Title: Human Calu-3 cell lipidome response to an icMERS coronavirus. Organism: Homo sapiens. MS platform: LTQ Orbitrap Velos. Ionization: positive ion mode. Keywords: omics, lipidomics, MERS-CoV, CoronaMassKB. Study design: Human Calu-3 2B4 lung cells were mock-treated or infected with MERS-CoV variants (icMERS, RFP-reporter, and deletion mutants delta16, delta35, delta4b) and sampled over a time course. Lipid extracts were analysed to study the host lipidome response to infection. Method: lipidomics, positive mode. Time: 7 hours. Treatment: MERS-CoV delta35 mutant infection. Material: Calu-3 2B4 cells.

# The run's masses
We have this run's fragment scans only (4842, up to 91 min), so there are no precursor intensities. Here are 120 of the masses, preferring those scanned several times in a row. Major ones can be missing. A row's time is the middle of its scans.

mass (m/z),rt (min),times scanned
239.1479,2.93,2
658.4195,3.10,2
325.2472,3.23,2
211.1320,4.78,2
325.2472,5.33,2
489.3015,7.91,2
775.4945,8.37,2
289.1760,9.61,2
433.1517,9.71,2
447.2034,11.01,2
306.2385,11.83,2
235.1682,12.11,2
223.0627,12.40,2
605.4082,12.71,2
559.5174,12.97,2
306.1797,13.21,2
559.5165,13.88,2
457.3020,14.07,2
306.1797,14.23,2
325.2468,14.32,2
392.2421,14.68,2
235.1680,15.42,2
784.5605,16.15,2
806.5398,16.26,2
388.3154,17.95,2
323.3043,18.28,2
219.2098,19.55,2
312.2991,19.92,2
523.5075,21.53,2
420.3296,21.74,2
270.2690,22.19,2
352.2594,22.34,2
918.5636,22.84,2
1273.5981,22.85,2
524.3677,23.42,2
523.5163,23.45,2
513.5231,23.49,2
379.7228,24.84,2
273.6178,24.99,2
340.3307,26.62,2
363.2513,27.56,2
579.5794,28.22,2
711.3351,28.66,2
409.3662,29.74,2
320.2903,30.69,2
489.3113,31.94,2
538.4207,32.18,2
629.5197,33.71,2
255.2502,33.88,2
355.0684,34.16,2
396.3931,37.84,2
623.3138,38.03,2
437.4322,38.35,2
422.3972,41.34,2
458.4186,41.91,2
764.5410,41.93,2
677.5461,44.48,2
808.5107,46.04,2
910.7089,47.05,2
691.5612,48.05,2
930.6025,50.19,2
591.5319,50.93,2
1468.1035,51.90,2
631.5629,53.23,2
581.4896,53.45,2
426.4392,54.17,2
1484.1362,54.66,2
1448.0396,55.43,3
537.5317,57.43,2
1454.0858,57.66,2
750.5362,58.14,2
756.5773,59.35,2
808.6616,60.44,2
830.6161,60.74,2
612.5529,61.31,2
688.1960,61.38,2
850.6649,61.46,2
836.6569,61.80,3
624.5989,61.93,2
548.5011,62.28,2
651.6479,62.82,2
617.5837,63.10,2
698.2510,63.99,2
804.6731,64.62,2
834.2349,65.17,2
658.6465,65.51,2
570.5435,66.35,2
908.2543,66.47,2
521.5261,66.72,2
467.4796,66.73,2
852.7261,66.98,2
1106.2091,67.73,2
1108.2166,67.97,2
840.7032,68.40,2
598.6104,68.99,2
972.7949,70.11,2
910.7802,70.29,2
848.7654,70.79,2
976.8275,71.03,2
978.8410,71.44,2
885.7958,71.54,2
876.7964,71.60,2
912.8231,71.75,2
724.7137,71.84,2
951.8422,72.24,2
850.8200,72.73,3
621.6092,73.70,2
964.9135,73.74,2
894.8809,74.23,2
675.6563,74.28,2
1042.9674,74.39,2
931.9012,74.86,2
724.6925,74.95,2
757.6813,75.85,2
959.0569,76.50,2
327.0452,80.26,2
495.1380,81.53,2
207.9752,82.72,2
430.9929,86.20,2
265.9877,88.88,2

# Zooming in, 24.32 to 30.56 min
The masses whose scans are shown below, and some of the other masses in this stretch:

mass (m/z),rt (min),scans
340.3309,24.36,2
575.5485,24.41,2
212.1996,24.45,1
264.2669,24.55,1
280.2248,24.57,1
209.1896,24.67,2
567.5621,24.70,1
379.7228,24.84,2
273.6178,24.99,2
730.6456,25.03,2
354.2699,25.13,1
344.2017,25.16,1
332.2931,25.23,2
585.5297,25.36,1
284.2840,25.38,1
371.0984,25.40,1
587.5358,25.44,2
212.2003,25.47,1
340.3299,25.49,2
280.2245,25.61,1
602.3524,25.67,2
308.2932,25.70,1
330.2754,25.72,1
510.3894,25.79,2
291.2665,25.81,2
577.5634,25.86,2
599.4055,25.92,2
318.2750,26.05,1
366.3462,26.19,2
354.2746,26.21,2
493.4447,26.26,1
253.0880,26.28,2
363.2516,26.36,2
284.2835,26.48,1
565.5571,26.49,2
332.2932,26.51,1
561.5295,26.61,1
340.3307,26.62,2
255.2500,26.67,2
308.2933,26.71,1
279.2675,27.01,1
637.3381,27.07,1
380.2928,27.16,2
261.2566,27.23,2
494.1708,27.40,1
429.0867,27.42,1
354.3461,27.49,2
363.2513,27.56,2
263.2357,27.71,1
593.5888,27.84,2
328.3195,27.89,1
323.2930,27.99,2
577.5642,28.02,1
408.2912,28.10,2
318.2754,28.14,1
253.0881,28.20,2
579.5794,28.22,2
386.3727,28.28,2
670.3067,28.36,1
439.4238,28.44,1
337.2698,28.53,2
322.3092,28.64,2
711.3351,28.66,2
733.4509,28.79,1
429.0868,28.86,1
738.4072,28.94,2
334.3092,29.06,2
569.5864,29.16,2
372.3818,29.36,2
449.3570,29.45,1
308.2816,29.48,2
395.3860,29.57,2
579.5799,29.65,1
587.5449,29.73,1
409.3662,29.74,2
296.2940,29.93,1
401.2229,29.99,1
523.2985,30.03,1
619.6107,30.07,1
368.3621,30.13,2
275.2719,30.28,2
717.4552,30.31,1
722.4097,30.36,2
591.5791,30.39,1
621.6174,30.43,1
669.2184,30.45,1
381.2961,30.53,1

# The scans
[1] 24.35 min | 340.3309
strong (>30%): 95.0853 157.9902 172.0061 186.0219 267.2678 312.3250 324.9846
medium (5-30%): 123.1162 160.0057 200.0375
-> By mass alone: 123.1162 C9H15+, 95.0853 C7H11+.

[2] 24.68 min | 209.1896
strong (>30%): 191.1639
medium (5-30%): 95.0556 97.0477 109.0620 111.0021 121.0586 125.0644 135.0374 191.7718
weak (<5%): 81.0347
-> Composition C14H25O+; not identified further. A better scan would help confirm this. Some main peaks are unassigned, so the spectrum may be mixed.

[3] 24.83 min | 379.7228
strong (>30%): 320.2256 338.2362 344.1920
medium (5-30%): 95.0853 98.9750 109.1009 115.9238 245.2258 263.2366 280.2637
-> By mass alone: 109.1009 C8H13+, 95.0853 C7H11+.

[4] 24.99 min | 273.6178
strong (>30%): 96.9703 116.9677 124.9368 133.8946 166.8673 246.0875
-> Reads as inorganic or metal-containing ion. (p = 0.65)

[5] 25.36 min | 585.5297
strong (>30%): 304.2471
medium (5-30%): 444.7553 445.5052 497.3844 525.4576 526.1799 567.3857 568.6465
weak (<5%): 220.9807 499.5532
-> Composition C36H70N2NaO2+; not identified further. Another ion of the same compound would help confirm this. (p = 0.98)

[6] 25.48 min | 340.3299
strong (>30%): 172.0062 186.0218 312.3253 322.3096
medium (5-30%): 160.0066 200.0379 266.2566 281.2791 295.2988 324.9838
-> No annotation.

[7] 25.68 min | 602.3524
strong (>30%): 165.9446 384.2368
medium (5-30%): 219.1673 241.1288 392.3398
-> [M+Na]+ of C34H49N3O5, probably Cn1c(=O)n(Cc2cc(C(C)(C)C)c(O)c(C(C)(C)C)c2)c(=O)n(Cc2cc(C(C)(C)C)c(O)c(C(C)(C)C)c2)c1=O. (p = 0.73). Class: Benzene and substituted derivatives. A better scan would help confirm this.
Possible structures for C34H49N3O5 [M+Na]+ (probability):
Cn1c(=O)n(Cc2cc(C(C)(C)C)c(O)c(C(C)(C)C)c2)c(=O)n(Cc2cc(C(C)(C)C)c(O)c(C(C)(C)C)c2)c1=O 0.73
something else 0.27

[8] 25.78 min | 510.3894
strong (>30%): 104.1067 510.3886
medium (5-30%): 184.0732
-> Marker ions: 184.0732 phosphocholine head group, 104.1067 choline. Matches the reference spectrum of LPC O-18:0: C26H56NO6P, ion [M+H]+. Branching and the place of the chain on the backbone are not determined. Compound class: ether lysophosphatidylcholine.

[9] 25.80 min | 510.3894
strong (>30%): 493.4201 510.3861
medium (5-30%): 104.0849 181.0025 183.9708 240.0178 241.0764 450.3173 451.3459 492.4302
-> Tentative composition C26H57NO6P+. A better scan would help confirm this.

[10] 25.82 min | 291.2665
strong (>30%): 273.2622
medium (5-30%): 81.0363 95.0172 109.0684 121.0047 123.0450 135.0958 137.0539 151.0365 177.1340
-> Tentative composition C20H35O+. A better scan would help confirm this. Some main peaks are unassigned, so the spectrum may be mixed.

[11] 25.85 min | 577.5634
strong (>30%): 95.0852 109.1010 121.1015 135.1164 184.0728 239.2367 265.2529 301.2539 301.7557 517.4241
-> By mass alone: 135.1164 C10H15+, 121.1015 C9H13+, 109.1010 C8H13+, 95.0852 C7H11+.

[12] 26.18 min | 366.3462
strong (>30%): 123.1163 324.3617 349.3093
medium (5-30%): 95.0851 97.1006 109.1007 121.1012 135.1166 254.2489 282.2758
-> By mass alone: 135.1166 C10H15+, 123.1163 C9H15+, 109.1007 C8H13+, 97.1006 C7H13+, 95.0851 C7H11+.

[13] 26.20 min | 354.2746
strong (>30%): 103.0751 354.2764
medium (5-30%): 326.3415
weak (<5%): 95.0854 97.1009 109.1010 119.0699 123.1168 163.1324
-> Composition C22H37NNaO+; not identified further. Another ion of the same compound would help confirm this.

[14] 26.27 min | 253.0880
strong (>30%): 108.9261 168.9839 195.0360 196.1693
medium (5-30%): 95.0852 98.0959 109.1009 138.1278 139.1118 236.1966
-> By mass alone: 139.1118 C9H15O+, 109.1009 C8H13+, 95.0852 C7H11+.

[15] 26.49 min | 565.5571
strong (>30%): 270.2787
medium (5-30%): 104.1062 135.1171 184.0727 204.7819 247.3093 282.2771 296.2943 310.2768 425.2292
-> By mass alone: 135.1171 C10H15+, 104.1062 C5H14NO+.

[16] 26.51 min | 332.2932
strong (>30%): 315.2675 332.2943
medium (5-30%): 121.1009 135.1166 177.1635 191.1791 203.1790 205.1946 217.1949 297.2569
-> Fragments: 315.2675 C22H35O+, 297.2569 C22H33+, 121.1009 C9H13+. Composition C22H38NO+; not identified further. (p = 1.00) Class: Fatty Acyls.

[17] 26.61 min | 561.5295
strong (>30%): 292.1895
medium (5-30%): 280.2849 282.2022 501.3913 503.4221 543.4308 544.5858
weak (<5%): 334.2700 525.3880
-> Tentative composition C34H70N2NaO2+. Another ion of the same compound would help confirm this.

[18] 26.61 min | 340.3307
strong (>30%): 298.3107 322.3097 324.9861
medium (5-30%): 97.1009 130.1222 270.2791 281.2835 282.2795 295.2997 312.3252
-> By mass alone: 97.1009 C7H13+.

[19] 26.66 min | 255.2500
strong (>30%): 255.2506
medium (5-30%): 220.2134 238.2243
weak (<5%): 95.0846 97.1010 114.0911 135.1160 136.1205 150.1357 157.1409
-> Mass differences fit NH3 to 238.2243, H2O + NH3 to 220.2134. Composition C16H32NO+; not identified further. The selected precursor is its M+1 isotope peak.

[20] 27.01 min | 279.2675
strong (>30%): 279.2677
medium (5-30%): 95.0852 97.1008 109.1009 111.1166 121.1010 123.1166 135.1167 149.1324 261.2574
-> Assigned ions: 261.2574 C19H33+, 135.1167 C10H15+, 111.1166 C8H15+, 109.1009 C8H13+, 97.1008 C7H13+, 95.0852 C7H11+. Composition C19H35O+; not identified further. (p = 1.00) Class: Fatty Acyls.

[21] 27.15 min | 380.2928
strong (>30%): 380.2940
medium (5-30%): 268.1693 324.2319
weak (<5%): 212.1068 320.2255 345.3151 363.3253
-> C26H38NO+; most likely C26H37NO as [M+H]+. No structure assigned. (p = 0.92).
Possible structures for C26H37NO [M+H]+ (probability):
2-phenyl-N-(2,4,6-tritert-butylphenyl)acetamide, CC(C)(C)c1cc(C(C)(C)C)c(NC(=O)Cc2ccccc2)c(C(C)(C)C)c1 0.22
Cc1ccc(C(=O)Nc2c(C(C)(C)C)cc(C(C)(C)C)cc2C(C)(C)C)cc1 (in silico) 0.04
something else 0.74

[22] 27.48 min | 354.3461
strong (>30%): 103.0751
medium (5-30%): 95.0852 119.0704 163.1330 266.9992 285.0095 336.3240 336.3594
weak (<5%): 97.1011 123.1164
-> By mass alone: 119.0704 C5H11O3+, 95.0852 C7H11+.

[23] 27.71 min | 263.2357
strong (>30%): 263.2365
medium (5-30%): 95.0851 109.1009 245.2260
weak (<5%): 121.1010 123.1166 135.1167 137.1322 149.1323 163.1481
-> Mass differences fit H2O to 245.2260. Assigned ions: 245.2260 C18H29+, 109.1009 C8H13+, 95.0851 C7H11+. Likely the lipid FA 18:2 (C18H32O2, [M+H-H2O]+). (p = 0.71)

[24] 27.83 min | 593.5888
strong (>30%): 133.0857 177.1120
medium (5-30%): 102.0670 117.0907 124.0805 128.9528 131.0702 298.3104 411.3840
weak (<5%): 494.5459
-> By mass alone: 133.0857 C6H13O3+, 131.0702 C6H11O3+. Commonly read as 133.0857 (polyethylene glycol unit), though other structures fit.

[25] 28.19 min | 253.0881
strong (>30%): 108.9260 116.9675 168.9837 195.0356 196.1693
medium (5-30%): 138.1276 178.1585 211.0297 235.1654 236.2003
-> No confident match or formula.

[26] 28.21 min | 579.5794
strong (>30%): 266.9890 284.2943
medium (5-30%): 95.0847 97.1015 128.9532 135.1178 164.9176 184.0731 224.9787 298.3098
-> Assigned product ions: 298.3098 C19H40NO+, 284.2943 C18H38NO+, 97.1015 C7H13+, 95.0847 C7H11+. C37H75N2O2+; most likely C37H74N2O2 as [M+H]+. No structure assigned. (p = 0.77). Class: Fatty Acyls.
Possible structures for C37H74N2O2 [M+H]+ (probability):
N-[(octadecanoylamino)methyl]octadecanamide, CCCCCCCCCCCCCCCCCC(=O)NCNC(=O)CCCCCCCCCCCCCCCCC 0.50
CC(C)CCCCCCCCCCCCCCC(=O)NCNC(=O)CCCCCCCCCCCCCCC(C)C 0.08
something else 0.42

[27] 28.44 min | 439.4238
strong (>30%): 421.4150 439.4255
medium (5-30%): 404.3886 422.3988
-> Peaks explained: 422.3988 C27H52NO2+, 421.4150 C27H53N2O+, 404.3886 C27H50NO+. C27H55N2O2+; most likely C27H54N2O2 as [M+H]+. No structure assigned. (p = 0.94)

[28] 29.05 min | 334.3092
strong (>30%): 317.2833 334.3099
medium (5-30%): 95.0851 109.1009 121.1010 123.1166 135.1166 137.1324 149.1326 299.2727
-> Fragment formulas: 317.2833 C22H37O+, 299.2727 C22H35+, 95.0851 C7H11+. Composition C22H40NO+; not identified further. (p = 1.00)

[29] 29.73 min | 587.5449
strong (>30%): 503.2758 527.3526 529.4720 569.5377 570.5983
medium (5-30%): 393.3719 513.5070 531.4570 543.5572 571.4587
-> Mass differences fit H2O to 569.5377, CO2 to 543.5572.

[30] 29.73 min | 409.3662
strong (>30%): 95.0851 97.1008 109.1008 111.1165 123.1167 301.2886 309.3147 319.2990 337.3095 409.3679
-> Assigned product ions: 337.3095 C22H41O2+, 319.2990 C22H39O+, 111.1165 C8H15+, 97.1008 C7H13+. Composition C26H49O3+; not identified further. (p = 0.93)

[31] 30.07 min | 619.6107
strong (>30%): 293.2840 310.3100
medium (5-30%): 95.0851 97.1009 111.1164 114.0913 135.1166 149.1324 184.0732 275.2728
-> Fragments: 310.3100 C20H40NO+, 293.2840 C20H37O+, 275.2728 C20H35+, 97.1009 C7H13+. Composition C40H79N2O2+; not identified further. (p = 0.93)

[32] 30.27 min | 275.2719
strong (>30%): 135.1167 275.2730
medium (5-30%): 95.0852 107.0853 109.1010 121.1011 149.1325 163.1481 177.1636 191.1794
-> Composition C20H35+; not identified further. (p = 1.00) Class: Unsaturated hydrocarbons.

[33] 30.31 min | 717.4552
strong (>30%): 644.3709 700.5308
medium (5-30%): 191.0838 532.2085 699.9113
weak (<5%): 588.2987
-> Tentative composition C42H61N4O6+. A better scan would help confirm this. Some main peaks are unassigned, so the spectrum may be mixed.

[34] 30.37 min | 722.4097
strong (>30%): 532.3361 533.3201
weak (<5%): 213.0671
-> [M+Na]+ of C42H57N3O6; best candidate, uncertain: Antioxidant TH-1790, Cc1cc(C(C)(C)C)c(O)c(C)c1Cn1c(=O)n(Cc2c(C)cc(C(C)(C)C)c(O)c2C)c(=O)n(Cc2c(C)cc(C(C)(C)C)c(O)c2C)c1=O. (p = 0.53). Class: Benzene and substituted derivatives. A better scan would help confirm this.
Possible structures for C42H57N3O6 [M+Na]+ (probability):
Antioxidant TH-1790, Cc1cc(C(C)(C)C)c(O)c(C)c1Cn1c(=O)n(Cc2c(C)cc(C(C)(C)C)c(O)c2C)c(=O)n(Cc2c(C)cc(C(C)(C)C)c(O)c2C)c1=O 0.53
CCc1cc(Cn2c(=O)n(Cc3cc(CC)c(O)c(C(C)(C)C)c3)c(=O)n(Cc3cc(CC)c(O)c(C(C)(C)C)c3)c2=O)cc(C(C)(C)C)c1O 0.03
CC(C)c1cc(Cn2c(=O)n(Cc3cc(C(C)C)c(O)c(C(C)C)c3)c(=O)n(Cc3cc(C(C)C)c(O)c(C(C)C)c3)c2=O)cc(C(C)C)c1O 0.03
something else 0.41

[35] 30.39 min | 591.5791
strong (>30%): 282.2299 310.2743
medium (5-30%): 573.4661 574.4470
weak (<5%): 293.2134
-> Tentative composition C38H75N2O2+. (p = 0.55)

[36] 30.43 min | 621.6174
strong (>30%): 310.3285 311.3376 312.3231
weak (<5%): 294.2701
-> Tentative composition C40H79N2O2+. The selected precursor is its M+2 isotope peak.

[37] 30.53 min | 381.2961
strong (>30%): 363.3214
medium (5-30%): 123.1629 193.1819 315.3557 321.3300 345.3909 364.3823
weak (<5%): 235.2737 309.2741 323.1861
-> Tentative composition C21H42NaO4+. Another ion of the same compound would help confirm this.

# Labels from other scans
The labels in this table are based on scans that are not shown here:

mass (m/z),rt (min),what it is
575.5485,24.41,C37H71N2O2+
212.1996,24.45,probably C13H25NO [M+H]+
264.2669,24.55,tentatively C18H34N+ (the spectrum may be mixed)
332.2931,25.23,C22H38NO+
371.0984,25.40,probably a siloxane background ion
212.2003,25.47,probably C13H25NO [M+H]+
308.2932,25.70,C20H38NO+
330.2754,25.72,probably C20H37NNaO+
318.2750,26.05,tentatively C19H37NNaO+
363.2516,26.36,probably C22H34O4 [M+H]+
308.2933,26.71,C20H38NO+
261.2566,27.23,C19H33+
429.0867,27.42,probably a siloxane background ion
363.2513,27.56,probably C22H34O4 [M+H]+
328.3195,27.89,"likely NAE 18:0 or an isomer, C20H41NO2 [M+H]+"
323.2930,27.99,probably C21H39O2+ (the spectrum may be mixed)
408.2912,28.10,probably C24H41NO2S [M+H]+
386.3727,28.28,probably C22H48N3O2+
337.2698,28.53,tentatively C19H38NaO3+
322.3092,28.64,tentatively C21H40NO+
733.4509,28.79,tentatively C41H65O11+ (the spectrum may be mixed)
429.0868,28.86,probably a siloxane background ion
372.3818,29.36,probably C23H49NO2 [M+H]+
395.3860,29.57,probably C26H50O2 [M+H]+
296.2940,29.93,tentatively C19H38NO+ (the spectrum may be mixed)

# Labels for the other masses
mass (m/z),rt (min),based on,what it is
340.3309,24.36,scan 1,unlabelled
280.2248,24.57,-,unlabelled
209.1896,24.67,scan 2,probably C14H25O+ (the spectrum may be mixed)
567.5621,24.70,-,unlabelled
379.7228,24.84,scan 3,unlabelled
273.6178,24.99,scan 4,probably an inorganic or metal-containing ion
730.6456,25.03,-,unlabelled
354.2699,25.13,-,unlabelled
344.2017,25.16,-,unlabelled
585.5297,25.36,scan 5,probably C36H70N2NaO2+
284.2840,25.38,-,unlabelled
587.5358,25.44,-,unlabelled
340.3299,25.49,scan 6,unlabelled
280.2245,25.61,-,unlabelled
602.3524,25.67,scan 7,"likely Cn1c(=O)n(Cc2cc(C(C)(C)C)c(O)c(C(C)(C)C)c2)c(=O)n(Cc2cc(C(C)(C)C)c(O)c(C(C)(C)C)c2)c1=O, C34H49N3O5 [M+Na]+, usually a lab contaminant"
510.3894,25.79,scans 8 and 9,"putatively LPC O-18:0, C26H56NO6P [M+H]+"
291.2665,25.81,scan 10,tentatively C20H35O+ (the spectrum may be mixed)
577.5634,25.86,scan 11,unlabelled
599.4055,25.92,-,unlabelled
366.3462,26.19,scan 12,unlabelled
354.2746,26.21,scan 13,probably C22H37NNaO+
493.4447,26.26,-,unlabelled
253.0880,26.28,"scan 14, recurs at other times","unlabelled (perhaps background, or a peak's tail)"
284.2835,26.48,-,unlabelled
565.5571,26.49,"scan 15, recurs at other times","unlabelled (perhaps background, or a peak's tail)"
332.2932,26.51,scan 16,C22H38NO+
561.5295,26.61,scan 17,tentatively C34H70N2NaO2+
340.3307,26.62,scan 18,unlabelled
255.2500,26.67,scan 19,perhaps an isotope peak of C16H32NO+
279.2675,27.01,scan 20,C19H35O+
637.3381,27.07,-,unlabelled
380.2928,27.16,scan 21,probably C26H37NO [M+H]+
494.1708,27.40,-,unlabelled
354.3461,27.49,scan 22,unlabelled
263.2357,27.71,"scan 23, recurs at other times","likely FA 18:2, C18H32O2 [M+H-H2O]+ (perhaps background, or a peak's tail)"
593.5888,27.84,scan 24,unlabelled
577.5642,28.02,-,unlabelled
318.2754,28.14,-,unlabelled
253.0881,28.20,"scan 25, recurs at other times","unlabelled (perhaps background, or a peak's tail)"
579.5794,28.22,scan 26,probably C37H74N2O2 [M+H]+
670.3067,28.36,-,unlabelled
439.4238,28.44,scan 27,probably C27H54N2O2 [M+H]+
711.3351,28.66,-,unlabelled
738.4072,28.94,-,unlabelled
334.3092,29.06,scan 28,C22H40NO+
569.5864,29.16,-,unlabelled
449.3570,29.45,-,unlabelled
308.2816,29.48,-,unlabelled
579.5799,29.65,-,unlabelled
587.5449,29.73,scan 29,unlabelled
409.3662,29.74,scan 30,C26H49O3+
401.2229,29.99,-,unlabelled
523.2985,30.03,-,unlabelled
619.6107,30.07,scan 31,C40H79N2O2+
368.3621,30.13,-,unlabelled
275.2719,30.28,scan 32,C20H35+
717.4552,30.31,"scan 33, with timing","probably [M+NH4]+ of the molecule that gives 722.4097 (tentatively Antioxidant TH-1790), usually a lab contaminant"
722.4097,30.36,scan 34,"tentatively Antioxidant TH-1790, C42H57N3O6 [M+Na]+, usually a lab contaminant"
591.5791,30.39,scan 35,tentatively C38H75N2O2+
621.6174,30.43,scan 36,perhaps an isotope peak of C40H79N2O2+
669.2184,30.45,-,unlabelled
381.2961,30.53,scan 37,tentatively C21H42NaO4+

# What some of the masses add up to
- At 30.36 min, 2 masses probably come from one molecule, tentatively Antioxidant TH-1790 (C42H57N3O6), usually a lab contaminant: 722.4097 [M+Na]+ and 717.4552 [M+NH4]+.